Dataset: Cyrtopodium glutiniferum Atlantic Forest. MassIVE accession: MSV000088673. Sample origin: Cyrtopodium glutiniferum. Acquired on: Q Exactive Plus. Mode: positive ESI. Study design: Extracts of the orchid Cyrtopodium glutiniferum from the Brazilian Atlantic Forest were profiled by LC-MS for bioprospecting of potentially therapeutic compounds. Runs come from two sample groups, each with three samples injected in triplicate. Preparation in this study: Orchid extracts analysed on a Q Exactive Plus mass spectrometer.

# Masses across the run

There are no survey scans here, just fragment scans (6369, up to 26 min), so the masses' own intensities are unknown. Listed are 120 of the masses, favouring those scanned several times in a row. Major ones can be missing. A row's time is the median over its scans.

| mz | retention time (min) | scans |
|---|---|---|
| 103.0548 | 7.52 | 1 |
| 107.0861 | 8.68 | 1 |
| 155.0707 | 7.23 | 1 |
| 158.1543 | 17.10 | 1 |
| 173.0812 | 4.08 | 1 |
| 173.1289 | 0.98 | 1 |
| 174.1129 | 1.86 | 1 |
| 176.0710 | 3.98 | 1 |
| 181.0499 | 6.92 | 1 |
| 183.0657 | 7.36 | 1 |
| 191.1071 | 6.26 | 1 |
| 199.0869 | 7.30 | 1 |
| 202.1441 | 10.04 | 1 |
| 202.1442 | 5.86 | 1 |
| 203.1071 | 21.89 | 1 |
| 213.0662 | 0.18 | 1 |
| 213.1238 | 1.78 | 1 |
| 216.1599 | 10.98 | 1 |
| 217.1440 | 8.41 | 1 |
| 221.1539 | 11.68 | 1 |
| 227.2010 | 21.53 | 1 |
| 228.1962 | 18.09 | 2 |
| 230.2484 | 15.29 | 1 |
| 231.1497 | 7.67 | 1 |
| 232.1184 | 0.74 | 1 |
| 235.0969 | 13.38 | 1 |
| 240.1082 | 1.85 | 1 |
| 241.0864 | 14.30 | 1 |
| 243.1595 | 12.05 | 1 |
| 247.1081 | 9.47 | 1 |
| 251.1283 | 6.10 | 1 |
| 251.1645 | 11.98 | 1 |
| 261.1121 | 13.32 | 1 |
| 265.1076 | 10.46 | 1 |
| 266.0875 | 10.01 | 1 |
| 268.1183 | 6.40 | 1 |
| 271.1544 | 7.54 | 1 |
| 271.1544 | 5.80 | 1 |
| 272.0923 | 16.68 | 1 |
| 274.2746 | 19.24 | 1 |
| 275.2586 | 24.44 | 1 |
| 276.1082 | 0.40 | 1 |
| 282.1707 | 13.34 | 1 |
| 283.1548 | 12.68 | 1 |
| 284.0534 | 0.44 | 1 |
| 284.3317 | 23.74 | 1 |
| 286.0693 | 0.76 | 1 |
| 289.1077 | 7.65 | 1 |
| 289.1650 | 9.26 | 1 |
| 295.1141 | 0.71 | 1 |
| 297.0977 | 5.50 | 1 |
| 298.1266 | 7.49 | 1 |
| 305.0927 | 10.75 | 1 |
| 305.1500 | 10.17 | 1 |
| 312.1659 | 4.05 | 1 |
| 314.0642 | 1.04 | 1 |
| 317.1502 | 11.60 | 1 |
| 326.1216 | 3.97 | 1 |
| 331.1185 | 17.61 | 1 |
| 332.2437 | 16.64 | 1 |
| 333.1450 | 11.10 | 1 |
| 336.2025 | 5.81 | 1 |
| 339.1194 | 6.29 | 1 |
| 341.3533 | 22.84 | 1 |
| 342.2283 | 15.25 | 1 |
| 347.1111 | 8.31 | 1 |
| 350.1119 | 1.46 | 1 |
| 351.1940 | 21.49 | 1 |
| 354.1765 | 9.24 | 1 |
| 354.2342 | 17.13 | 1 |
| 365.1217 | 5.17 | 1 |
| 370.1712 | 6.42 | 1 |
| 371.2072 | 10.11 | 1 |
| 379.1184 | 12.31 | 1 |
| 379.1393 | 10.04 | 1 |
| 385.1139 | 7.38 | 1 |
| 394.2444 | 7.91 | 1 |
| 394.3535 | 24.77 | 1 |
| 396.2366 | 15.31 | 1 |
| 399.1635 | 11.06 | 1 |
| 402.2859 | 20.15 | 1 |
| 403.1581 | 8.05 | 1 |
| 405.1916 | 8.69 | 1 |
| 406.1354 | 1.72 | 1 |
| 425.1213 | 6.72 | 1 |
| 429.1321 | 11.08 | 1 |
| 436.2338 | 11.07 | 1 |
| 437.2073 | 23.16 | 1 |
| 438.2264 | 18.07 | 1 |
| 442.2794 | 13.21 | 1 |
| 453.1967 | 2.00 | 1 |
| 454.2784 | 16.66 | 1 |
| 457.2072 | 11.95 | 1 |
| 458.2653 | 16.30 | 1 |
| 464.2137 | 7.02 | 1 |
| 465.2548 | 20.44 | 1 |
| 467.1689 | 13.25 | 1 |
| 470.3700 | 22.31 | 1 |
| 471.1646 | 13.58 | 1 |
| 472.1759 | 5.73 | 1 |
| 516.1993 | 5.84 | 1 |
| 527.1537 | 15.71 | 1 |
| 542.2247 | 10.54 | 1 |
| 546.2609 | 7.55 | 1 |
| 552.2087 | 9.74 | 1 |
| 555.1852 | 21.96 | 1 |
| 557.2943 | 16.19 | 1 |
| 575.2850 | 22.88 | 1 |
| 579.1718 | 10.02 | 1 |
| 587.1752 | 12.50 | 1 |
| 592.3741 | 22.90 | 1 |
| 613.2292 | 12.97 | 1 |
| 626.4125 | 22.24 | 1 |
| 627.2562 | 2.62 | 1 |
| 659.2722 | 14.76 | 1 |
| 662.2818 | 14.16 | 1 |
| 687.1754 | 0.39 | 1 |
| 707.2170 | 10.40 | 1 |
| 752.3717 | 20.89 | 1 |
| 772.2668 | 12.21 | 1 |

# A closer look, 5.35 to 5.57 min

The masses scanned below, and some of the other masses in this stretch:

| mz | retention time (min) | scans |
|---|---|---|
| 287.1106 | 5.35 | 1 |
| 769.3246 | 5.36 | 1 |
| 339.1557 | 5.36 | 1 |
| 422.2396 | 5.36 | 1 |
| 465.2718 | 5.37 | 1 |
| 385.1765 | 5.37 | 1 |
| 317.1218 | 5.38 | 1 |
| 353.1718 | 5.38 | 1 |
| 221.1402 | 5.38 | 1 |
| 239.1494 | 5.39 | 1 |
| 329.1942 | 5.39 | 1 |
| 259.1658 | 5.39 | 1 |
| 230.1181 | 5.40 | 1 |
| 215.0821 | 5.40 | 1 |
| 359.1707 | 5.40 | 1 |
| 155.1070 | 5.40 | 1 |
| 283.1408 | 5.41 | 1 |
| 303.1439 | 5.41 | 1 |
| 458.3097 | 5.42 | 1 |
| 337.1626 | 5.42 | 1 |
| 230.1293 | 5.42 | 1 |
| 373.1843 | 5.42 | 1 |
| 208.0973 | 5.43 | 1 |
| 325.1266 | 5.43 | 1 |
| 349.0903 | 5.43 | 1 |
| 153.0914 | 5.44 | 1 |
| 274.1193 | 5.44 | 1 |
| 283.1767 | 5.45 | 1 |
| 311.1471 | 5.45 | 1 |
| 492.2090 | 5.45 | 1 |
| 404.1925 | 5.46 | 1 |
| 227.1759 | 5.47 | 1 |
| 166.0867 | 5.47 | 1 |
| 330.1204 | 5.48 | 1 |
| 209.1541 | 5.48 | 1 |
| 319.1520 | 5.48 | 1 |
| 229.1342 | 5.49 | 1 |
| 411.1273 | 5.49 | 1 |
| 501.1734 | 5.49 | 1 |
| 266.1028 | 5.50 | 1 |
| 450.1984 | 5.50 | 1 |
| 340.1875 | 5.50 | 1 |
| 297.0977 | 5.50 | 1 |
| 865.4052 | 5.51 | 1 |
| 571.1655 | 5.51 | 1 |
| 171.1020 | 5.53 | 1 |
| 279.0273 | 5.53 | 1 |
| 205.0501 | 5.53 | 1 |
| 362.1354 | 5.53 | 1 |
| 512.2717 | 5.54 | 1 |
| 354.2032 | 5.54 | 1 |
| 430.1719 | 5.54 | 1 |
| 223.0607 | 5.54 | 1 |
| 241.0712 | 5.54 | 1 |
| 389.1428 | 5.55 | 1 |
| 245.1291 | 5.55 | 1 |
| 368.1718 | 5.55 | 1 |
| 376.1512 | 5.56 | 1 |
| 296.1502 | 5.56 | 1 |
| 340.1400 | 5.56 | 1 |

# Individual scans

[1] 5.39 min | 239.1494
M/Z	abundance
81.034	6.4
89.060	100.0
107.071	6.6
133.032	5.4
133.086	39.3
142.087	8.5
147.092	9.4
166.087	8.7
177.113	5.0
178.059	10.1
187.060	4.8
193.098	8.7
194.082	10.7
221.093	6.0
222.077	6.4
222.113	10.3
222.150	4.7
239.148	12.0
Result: C10H23O6+; most likely C10H22O6 as [M+H]+. No structure assigned. (p = 0.97).
Peaks: m/z 81.034 C5H5O+; m/z 89.060 C4H9O2+; m/z 107.071 C4H11O3+; m/z 133.086 C6H13O3+; m/z 177.113 C8H17O4+; m/z 239.148 precursor
Structure candidates for C10H22O6 [M+H]+, most likely first: pentaethylene glycol, OCCOCCOCCOCCOCCO, p=0.34; something else, p=0.66

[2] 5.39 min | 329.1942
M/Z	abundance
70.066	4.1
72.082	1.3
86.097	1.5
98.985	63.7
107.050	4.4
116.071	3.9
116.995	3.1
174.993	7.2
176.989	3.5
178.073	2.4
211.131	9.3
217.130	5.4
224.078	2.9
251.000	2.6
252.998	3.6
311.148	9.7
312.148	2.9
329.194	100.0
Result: By mass alone: 116.071 C5H10NO2+, 107.050 C7H7O+, 70.066 C4H8N+.

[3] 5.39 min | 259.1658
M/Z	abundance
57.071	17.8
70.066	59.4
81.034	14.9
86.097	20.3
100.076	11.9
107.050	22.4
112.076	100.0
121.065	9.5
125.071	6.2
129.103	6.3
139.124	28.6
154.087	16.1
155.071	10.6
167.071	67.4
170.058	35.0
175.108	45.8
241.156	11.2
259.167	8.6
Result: The ion is C12H23N2O4+. (p = 0.99). Class: Carboxylic acids and derivatives.
Peaks: m/z 57.071 C4H9+; m/z 70.066 C4H8N+; m/z 81.034 C5H5O+; m/z 86.097 C5H12N+; m/z 100.076 C5H10NO+; m/z 107.050 C7H7O+; m/z 112.076 C6H10NO+; m/z 121.065 C8H9O+; m/z 125.071 C6H9N2O+; m/z 129.103 C6H13N2O+; m/z 139.124 C8H15N2+; m/z 154.087 C8H12NO2+; m/z 155.071 C8H11O3+; m/z 167.071 C9H11O3+; m/z 170.058 C8H10O4+•; m/z 175.108 C7H15N2O3+; m/z 241.156 C12H21N2O3+; m/z 259.167 precursor

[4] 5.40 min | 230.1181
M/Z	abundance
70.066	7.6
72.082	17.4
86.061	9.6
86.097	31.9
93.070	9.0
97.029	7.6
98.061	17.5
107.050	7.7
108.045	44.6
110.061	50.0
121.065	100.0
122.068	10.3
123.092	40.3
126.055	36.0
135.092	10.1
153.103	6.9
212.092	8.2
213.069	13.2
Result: C14H16NO2+; most likely C14H15NO2 as [M+H]+. No structure assigned. (p = 0.94).
Peaks: m/z 70.066 C4H8N+; m/z 72.082 C4H10N+; m/z 86.061 C4H8NO+; m/z 93.070 C7H9+; m/z 97.029 C5H5O2+; m/z 98.061 C5H8NO+; m/z 107.050 C7H7O+; m/z 108.045 C6H6NO+; m/z 110.061 C6H8NO+; m/z 121.065 C8H9O+; m/z 126.055 C6H8NO2+

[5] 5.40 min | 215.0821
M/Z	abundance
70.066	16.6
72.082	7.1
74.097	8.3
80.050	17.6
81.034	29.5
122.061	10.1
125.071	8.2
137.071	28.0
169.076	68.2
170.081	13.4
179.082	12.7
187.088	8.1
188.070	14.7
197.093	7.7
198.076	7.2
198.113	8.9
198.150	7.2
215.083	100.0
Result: C12H11N2O2+; most likely C12H10N2O2 as [M+H]+. No structure assigned.

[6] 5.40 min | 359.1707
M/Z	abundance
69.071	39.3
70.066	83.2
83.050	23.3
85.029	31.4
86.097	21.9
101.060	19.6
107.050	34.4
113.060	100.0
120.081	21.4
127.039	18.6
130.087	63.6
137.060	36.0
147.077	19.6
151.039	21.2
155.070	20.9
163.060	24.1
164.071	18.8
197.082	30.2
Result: By mass alone: 130.087 C6H12NO2+, 127.039 C6H7O3+, 120.081 C8H10N+, 113.060 C6H9O2+, 107.050 C7H7O+, 101.060 C5H9O2+, 86.097 C5H12N+, 85.029 C4H5O2+, 70.066 C4H8N+, 69.071 C5H9+. Commonly read as 120.081 (phenylalanine immonium), 86.097 (leucine or isoleucine immonium), 70.066 (proline immonium), though other structures fit.

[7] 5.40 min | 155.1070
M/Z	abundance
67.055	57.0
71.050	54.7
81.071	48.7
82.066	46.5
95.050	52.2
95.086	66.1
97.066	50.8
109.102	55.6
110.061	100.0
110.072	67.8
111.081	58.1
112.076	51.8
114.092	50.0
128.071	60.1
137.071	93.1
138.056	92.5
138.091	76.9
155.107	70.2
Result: Neutral losses: CH2O2 to 109.102, C2H4O2 to 95.086. By mass alone: 114.092 C6H12NO+, 112.076 C6H10NO+, 111.081 C7H11O+, 110.072 C5H8N3+, 110.061 C6H8NO+, 109.102 C8H13+, 97.066 C6H9O+, 95.086 C7H11+, 95.050 C6H7O+, 82.066 C5H8N+, 81.071 C6H9+, 71.050 C4H7O+, 67.055 C5H7+. Commonly read as 110.072 (histidine immonium), though other structures fit.

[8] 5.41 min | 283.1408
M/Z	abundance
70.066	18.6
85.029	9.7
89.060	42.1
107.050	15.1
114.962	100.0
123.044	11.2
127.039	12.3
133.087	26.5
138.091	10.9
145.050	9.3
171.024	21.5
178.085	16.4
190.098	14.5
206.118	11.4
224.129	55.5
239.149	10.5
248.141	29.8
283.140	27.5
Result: Tentative composition C12H19N4O4+. The call may need more than this one scan.

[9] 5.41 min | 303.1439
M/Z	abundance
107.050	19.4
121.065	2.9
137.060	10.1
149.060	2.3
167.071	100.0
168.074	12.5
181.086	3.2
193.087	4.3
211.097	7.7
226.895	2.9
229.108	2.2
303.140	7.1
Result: C14H23O7+; most likely C14H22O7 as [M+H]+. No structure assigned. (p = 0.87).
Peaks: m/z 107.050 C7H7O+; m/z 137.060 C8H9O2+; m/z 167.071 C9H11O3+; m/z 193.087 C11H13O3+; m/z 211.097 C11H15O4+

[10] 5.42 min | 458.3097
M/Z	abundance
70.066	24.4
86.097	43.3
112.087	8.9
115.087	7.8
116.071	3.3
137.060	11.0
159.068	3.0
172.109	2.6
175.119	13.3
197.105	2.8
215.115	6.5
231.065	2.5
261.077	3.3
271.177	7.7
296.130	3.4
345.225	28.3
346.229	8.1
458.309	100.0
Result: C20H40N7O5+; most likely C20H39N7O5 as [M+H]+. No structure assigned. (p = 0.90).
Peaks: m/z 70.066 C4H8N+; m/z 86.097 C5H12N+; m/z 112.087 C5H10N3+; m/z 115.087 C5H11N2O+; m/z 116.071 C5H10NO2+; m/z 137.060 C8H9O2+; m/z 159.068 C8H7N4+; m/z 172.109 C7H14N3O2+; m/z 175.119 C6H15N4O2+; m/z 197.105 C8H13N4O2+; m/z 215.115 C8H15N4O3+; m/z 271.177 C12H23N4O3+; m/z 458.309 precursor

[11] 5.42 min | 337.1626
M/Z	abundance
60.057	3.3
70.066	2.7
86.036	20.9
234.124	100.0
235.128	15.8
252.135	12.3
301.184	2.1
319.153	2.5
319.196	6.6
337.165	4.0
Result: Unknown.

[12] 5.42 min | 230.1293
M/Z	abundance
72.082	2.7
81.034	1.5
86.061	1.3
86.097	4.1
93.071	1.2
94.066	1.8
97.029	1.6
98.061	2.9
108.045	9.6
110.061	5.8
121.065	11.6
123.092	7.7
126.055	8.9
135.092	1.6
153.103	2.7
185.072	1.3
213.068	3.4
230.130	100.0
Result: Neutral losses: C2H7N to 185.072. By mass alone: 123.092 C7H11N2+, 121.065 C8H9O+, 110.061 C6H8NO+, 108.045 C6H6NO+, 98.061 C5H8NO+, 94.066 C6H8N+, 93.071 C7H9+, 86.097 C5H12N+, 86.061 C4H8NO+, 81.034 C5H5O+. Commonly read as 86.097 (leucine or isoleucine immonium), though other structures fit.

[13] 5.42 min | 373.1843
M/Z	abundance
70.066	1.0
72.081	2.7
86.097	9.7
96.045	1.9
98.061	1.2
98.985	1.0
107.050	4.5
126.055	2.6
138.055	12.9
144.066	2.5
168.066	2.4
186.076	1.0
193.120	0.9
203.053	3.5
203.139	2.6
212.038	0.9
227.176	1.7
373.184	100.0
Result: By mass alone: 144.066 C6H10NO3+, 138.055 C7H8NO2+, 107.050 C7H7O+, 96.045 C5H6NO+, 86.097 C5H12N+, 72.081 C4H10N+, 70.066 C4H8N+. Commonly read as 86.097 (leucine or isoleucine immonium), though other structures fit.

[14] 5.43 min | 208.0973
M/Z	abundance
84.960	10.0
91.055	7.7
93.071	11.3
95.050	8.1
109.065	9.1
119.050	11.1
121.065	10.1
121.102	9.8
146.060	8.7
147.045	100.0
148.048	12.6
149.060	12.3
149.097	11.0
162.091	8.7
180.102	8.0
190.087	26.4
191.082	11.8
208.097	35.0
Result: [M+H]+ of C11H13NO3; best candidate, uncertain: NCCOC(=O)C=Cc1ccc(O)cc1. (p = 0.61).
Peaks: m/z 91.055 C7H7+; m/z 93.071 C7H9+; m/z 95.050 C6H7O+; m/z 109.065 C7H9O+; m/z 119.050 C8H7O+; m/z 121.065 C8H9O+; m/z 121.102 C9H13+; m/z 146.060 C9H8NO+; m/z 147.045 C9H7O2+; m/z 149.060 C9H9O2+; m/z 149.097 C10H13O+; m/z 162.091 C10H12NO+; m/z 180.102 C10H14NO2+; m/z 190.087 C11H12NO2+; m/z 208.097 precursor
Structure candidates for C11H13NO3 [M+H]+, most likely first: NCCOC(=O)C=Cc1ccc(O)cc1, p=0.61; N-(2-hydroxyethyl)-3-(4-hydroxyphenyl)prop-2-enamide, O=C(C=Cc1ccc(O)cc1)NCCO, p=0.09; something else, p=0.30

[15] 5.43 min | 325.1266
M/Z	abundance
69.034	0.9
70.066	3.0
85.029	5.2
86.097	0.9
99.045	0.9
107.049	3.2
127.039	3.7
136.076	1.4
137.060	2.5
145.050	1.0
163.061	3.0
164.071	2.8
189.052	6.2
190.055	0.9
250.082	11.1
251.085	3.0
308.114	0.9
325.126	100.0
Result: Elutes with scan 9, and the two masses fit one molecule, C14H22O7, as [M+H]+ there and [M+Na]+ here. From this scan alone: By mass alone: 163.061 C6H11O5+, 145.050 C6H9O4+, 127.039 C6H7O3+, 107.049 C7H7O+, 99.045 C5H7O2+, 86.097 C5H12N+, 85.029 C4H5O2+, 70.066 C4H8N+, 69.034 C4H5O+. Commonly read as 163.061 (hexose oxonium), 70.066 (proline immonium), though other structures fit.

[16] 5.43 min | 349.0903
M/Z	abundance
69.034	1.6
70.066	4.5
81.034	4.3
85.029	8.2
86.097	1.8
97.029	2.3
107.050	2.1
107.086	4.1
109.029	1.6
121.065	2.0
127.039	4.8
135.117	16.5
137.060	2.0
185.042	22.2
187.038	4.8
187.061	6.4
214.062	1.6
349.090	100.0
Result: Neutral losses: C6H10O5 to 187.038. By mass alone: 135.117 C10H15+, 127.039 C6H7O3+, 121.065 C8H9O+, 109.029 C6H5O2+, 107.086 C8H11+, 107.050 C7H7O+, 97.029 C5H5O2+, 86.097 C5H12N+, 85.029 C4H5O2+, 81.034 C5H5O+, 70.066 C4H8N+, 69.034 C4H5O+. Commonly read as 70.066 (proline immonium), though other structures fit.

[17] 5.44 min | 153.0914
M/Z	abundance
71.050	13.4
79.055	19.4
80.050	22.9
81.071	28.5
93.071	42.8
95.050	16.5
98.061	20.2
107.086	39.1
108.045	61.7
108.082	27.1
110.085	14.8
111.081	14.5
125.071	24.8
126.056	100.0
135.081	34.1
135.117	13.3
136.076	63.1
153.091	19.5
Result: C9H13O2+; most likely C9H12O2 as [M+H]+. No structure assigned.

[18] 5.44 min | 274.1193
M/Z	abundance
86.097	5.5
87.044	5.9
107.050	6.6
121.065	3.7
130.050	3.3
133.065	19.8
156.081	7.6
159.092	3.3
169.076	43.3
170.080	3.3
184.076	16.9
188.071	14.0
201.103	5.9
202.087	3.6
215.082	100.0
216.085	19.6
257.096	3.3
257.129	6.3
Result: Tentative composition C14H16N3O3+. This ion alone may not settle the call. (p = 0.72).
Peaks: m/z 87.044 C4H7O2+; m/z 107.050 C7H7O+; m/z 133.065 C9H9O+; m/z 156.081 C11H10N+; m/z 169.076 C11H9N2+; m/z 184.076 C12H10NO+; m/z 188.071 C11H10NO2+; m/z 201.103 C12H13N2O+; m/z 215.082 C12H11N2O2+

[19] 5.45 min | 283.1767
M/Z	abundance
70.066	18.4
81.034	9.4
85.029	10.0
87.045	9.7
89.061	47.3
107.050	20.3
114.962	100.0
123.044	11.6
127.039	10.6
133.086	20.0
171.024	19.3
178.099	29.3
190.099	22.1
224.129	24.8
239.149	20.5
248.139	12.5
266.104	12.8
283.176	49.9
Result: Neutral losses: H2O + NH3 to 248.139. By mass alone: 133.086 C6H13O3+, 89.061 C4H9O2+, 81.034 C5H5O+, 70.066 C4H8N+. Commonly read as 133.086 (polyethylene glycol unit), 89.061 (polyethylene glycol unit), 70.066 (proline immonium), though other structures fit.

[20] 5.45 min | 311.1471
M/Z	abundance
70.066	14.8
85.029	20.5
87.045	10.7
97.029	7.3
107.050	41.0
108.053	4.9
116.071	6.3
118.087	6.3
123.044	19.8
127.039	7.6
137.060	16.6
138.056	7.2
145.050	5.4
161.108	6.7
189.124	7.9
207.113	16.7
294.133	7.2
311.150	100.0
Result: By mass alone: 145.050 C6H9O4+, 138.056 C7H8NO2+, 127.039 C6H7O3+, 118.087 C5H12NO2+, 116.071 C5H10NO2+, 107.050 C7H7O+, 97.029 C5H5O2+, 85.029 C4H5O2+, 70.066 C4H8N+. Commonly read as 70.066 (proline immonium), though other structures fit.

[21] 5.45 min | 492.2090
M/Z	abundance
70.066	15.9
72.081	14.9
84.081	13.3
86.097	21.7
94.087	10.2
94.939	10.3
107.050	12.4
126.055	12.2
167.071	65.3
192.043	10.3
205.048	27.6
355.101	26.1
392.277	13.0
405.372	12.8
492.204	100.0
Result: By mass alone: 107.050 C7H7O+, 86.097 C5H12N+, 84.081 C5H10N+, 72.081 C4H10N+. Commonly read as 86.097 (leucine or isoleucine immonium), 84.081 (lysine or pipecolate immonium), though other structures fit.

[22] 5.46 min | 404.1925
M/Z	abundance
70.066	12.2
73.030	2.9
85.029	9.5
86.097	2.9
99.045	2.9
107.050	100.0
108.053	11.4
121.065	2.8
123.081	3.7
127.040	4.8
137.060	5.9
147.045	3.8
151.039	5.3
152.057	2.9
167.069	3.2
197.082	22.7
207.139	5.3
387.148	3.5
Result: Tentative composition C18H30NO9+. (p = 0.64).
Peaks: m/z 85.029 C4H5O2+; m/z 107.050 C7H7O+; m/z 127.040 C6H7O3+; m/z 137.060 C8H9O2+; m/z 151.039 C8H7O3+; m/z 197.082 C10H13O4+; m/z 207.139 C13H19O2+

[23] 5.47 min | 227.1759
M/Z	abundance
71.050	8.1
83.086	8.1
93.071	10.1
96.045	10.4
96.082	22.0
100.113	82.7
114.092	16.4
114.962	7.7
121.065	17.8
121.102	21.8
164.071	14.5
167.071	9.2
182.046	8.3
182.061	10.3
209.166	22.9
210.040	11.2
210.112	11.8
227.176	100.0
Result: Tentative composition C12H23N2O2+. (p = 0.84).
Peaks: m/z 71.050 C4H7O+; m/z 83.086 C6H11+; m/z 93.071 C7H9+; m/z 96.045 C5H6NO+; m/z 96.082 C6H10N+; m/z 100.113 C6H14N+; m/z 114.092 C6H12NO+; m/z 121.065 C8H9O+; m/z 121.102 C9H13+; m/z 209.166 C12H21N2O+; m/z 227.176 precursor

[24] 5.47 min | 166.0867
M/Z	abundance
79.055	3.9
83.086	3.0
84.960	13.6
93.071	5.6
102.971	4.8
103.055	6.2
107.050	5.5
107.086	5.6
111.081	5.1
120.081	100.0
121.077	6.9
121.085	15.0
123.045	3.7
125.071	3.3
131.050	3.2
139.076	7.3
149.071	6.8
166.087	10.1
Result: The ion is C9H12NO2+. (p = 1.00).
Peaks: m/z 93.071 C7H9+; m/z 103.055 C8H7+; m/z 107.050 C7H7O+; m/z 107.086 C8H11+; m/z 111.081 C7H11O+; m/z 120.081 C8H10N+; m/z 139.076 C8H11O2+; m/z 166.087 precursor

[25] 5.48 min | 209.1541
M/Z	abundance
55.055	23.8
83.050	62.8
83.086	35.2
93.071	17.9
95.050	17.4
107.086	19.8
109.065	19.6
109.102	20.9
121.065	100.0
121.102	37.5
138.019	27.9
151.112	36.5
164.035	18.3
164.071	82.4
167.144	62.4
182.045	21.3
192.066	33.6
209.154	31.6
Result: The ion is C13H21O2+. (p = 1.00).
Peaks: m/z 55.055 C4H7+; m/z 83.050 C5H7O+; m/z 83.086 C6H11+; m/z 93.071 C7H9+; m/z 95.050 C6H7O+; m/z 107.086 C8H11+; m/z 109.065 C7H9O+; m/z 109.102 C8H13+; m/z 121.065 C8H9O+; m/z 121.102 C9H13+; m/z 151.112 C10H15O+; m/z 167.144 C11H19O+; m/z 209.154 precursor

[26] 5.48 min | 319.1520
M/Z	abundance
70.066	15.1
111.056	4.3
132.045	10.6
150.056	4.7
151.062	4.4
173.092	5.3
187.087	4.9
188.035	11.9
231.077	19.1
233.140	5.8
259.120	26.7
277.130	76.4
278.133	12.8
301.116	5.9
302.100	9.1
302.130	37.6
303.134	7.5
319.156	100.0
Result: By mass alone: 151.062 C6H7N4O+, 111.056 C5H7N2O+.

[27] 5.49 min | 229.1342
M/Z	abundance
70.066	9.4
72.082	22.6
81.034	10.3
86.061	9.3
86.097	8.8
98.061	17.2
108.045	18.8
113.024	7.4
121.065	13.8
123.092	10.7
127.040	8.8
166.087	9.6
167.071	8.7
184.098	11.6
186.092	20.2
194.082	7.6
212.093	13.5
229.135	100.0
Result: Tentative composition C14H17N2O+. The call may need more than this one scan. (p = 0.60).
Peaks: m/z 70.066 C4H8N+; m/z 72.082 C4H10N+; m/z 81.034 C5H5O+; m/z 86.061 C4H8NO+; m/z 86.097 C5H12N+; m/z 98.061 C5H8NO+; m/z 108.045 C6H6NO+; m/z 121.065 C8H9O+; m/z 123.092 C7H11N2+; m/z 186.092 C12H12NO+; m/z 229.135 precursor

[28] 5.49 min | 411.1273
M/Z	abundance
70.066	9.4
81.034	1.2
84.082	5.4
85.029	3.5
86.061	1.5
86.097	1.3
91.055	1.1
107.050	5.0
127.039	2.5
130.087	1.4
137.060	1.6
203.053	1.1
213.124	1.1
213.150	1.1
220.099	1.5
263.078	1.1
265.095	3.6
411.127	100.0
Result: By mass alone: 130.087 C6H12NO2+, 107.050 C7H7O+, 91.055 C7H7+, 86.061 C4H8NO+, 85.029 C4H5O2+, 84.082 C5H10N+, 81.034 C5H5O+. Commonly read as 84.082 (lysine or pipecolate immonium), though other structures fit.

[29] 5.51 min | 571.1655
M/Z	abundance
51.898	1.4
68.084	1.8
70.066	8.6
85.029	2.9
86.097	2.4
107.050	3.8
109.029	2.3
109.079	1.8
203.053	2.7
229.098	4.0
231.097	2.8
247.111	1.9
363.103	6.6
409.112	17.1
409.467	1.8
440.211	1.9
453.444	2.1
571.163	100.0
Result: By mass alone: 109.029 C6H5O2+, 107.050 C7H7O+, 86.097 C5H12N+, 85.029 C4H5O2+, 70.066 C4H8N+. Commonly read as 70.066 (proline immonium), though other structures fit.

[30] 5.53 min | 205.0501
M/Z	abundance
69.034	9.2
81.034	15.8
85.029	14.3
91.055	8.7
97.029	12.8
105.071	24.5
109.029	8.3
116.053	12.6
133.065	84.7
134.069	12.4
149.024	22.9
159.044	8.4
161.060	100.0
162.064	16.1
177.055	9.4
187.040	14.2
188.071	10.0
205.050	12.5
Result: The ion is C11H9O4+. (p = 1.00).
Peaks: m/z 69.034 C4H5O+; m/z 81.034 C5H5O+; m/z 85.029 C4H5O2+; m/z 91.055 C7H7+; m/z 97.029 C5H5O2+; m/z 105.071 C8H9+; m/z 109.029 C6H5O2+; m/z 133.065 C9H9O+; m/z 149.024 C8H5O3+; m/z 159.044 C10H7O2+; m/z 161.060 C10H9O2+; m/z 177.055 C10H9O3+; m/z 187.040 C11H7O3+; m/z 205.050 precursor

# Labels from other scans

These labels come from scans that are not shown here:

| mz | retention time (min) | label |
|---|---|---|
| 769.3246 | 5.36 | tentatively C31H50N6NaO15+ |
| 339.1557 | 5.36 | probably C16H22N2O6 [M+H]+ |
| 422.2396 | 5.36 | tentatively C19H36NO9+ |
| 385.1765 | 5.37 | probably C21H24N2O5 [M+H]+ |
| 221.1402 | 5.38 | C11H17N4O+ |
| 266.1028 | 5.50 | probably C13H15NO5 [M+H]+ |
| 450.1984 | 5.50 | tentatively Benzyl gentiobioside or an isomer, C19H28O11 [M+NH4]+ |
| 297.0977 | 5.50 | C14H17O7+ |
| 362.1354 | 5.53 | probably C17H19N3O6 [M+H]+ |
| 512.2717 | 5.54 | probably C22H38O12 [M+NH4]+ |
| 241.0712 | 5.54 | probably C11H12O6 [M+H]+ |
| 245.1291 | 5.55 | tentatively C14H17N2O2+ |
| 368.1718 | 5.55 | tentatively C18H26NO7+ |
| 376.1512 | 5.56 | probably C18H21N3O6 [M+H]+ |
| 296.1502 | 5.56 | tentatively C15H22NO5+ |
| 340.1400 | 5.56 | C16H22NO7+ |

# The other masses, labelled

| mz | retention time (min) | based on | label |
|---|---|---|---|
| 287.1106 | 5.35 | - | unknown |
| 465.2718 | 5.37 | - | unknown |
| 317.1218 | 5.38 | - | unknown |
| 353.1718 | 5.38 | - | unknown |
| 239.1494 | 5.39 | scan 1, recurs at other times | probably C10H22O6 [M+H]+ (perhaps background, or a peak's tail) |
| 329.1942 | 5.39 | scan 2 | unknown |
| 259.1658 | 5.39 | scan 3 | C12H23N2O4+ |
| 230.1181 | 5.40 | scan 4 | probably C14H15NO2 [M+H]+ |
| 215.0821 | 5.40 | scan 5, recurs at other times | probably C12H10N2O2 [M+H]+ (perhaps background, or a peak's tail) |
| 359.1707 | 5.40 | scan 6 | unknown |
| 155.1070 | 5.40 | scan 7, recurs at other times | unknown (perhaps background, or a peak's tail) |
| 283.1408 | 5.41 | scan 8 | tentatively C12H19N4O4+ |
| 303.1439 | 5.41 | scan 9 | probably C14H22O7 [M+H]+ |
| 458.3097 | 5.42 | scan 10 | probably C20H39N7O5 [M+H]+ |
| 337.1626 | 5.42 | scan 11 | unknown |
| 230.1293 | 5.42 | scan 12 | unknown |
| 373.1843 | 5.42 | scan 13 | unknown |
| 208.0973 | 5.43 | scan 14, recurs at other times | tentatively NCCOC(=O)C=Cc1ccc(O)cc1, C11H13NO3 [M+H]+ (perhaps background, or a peak's tail) |
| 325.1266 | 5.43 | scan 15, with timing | probably [M+Na]+ of the molecule that gives 303.1439 (C14H22O7) |
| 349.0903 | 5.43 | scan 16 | unknown |
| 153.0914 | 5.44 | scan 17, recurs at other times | probably C9H12O2 [M+H]+ (perhaps background, or a peak's tail) |
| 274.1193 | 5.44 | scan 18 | tentatively C14H16N3O3+ |
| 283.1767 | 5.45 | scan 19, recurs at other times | unknown (perhaps background, or a peak's tail) |
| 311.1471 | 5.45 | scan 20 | unknown |
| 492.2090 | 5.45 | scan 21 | unknown |
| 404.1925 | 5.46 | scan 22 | tentatively C18H30NO9+ |
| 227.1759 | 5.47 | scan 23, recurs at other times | tentatively C12H23N2O2+ (perhaps background, or a peak's tail) |
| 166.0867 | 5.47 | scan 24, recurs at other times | C9H12NO2+ (perhaps background, or a peak's tail) |
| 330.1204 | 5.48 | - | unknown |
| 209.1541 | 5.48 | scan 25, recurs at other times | C13H21O2+ (perhaps background, or a peak's tail) |
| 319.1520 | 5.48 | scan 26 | unknown |
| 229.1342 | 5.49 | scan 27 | tentatively C14H17N2O+ |
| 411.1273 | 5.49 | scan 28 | unknown |
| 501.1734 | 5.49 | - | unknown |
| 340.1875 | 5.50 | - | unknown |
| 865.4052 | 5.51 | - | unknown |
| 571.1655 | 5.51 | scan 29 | unknown |
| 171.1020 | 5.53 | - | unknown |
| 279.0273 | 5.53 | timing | probably [M+K]+ of the molecule that gives 241.0712 (C11H12O6) |
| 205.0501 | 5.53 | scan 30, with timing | probably [M+H-2H2O]+ of the molecule that gives 241.0712 (C11H12O6) |
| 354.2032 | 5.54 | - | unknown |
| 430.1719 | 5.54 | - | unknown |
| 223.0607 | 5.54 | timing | probably [M+H-H2O]+ of the molecule that gives 241.0712 (C11H12O6) |
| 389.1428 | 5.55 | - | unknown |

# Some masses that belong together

- At 5.41 min, 2 masses probably come from one molecule, C14H22O7: 303.1439 [M+H]+ and 325.1266 [M+Na]+.
- At 5.54 min, 4 masses probably come from one molecule, C11H12O6: 241.0712 [M+H]+, 279.0273 [M+K]+, 223.0607 [M+H-H2O]+ and 205.0501 [M+H-2H2O]+.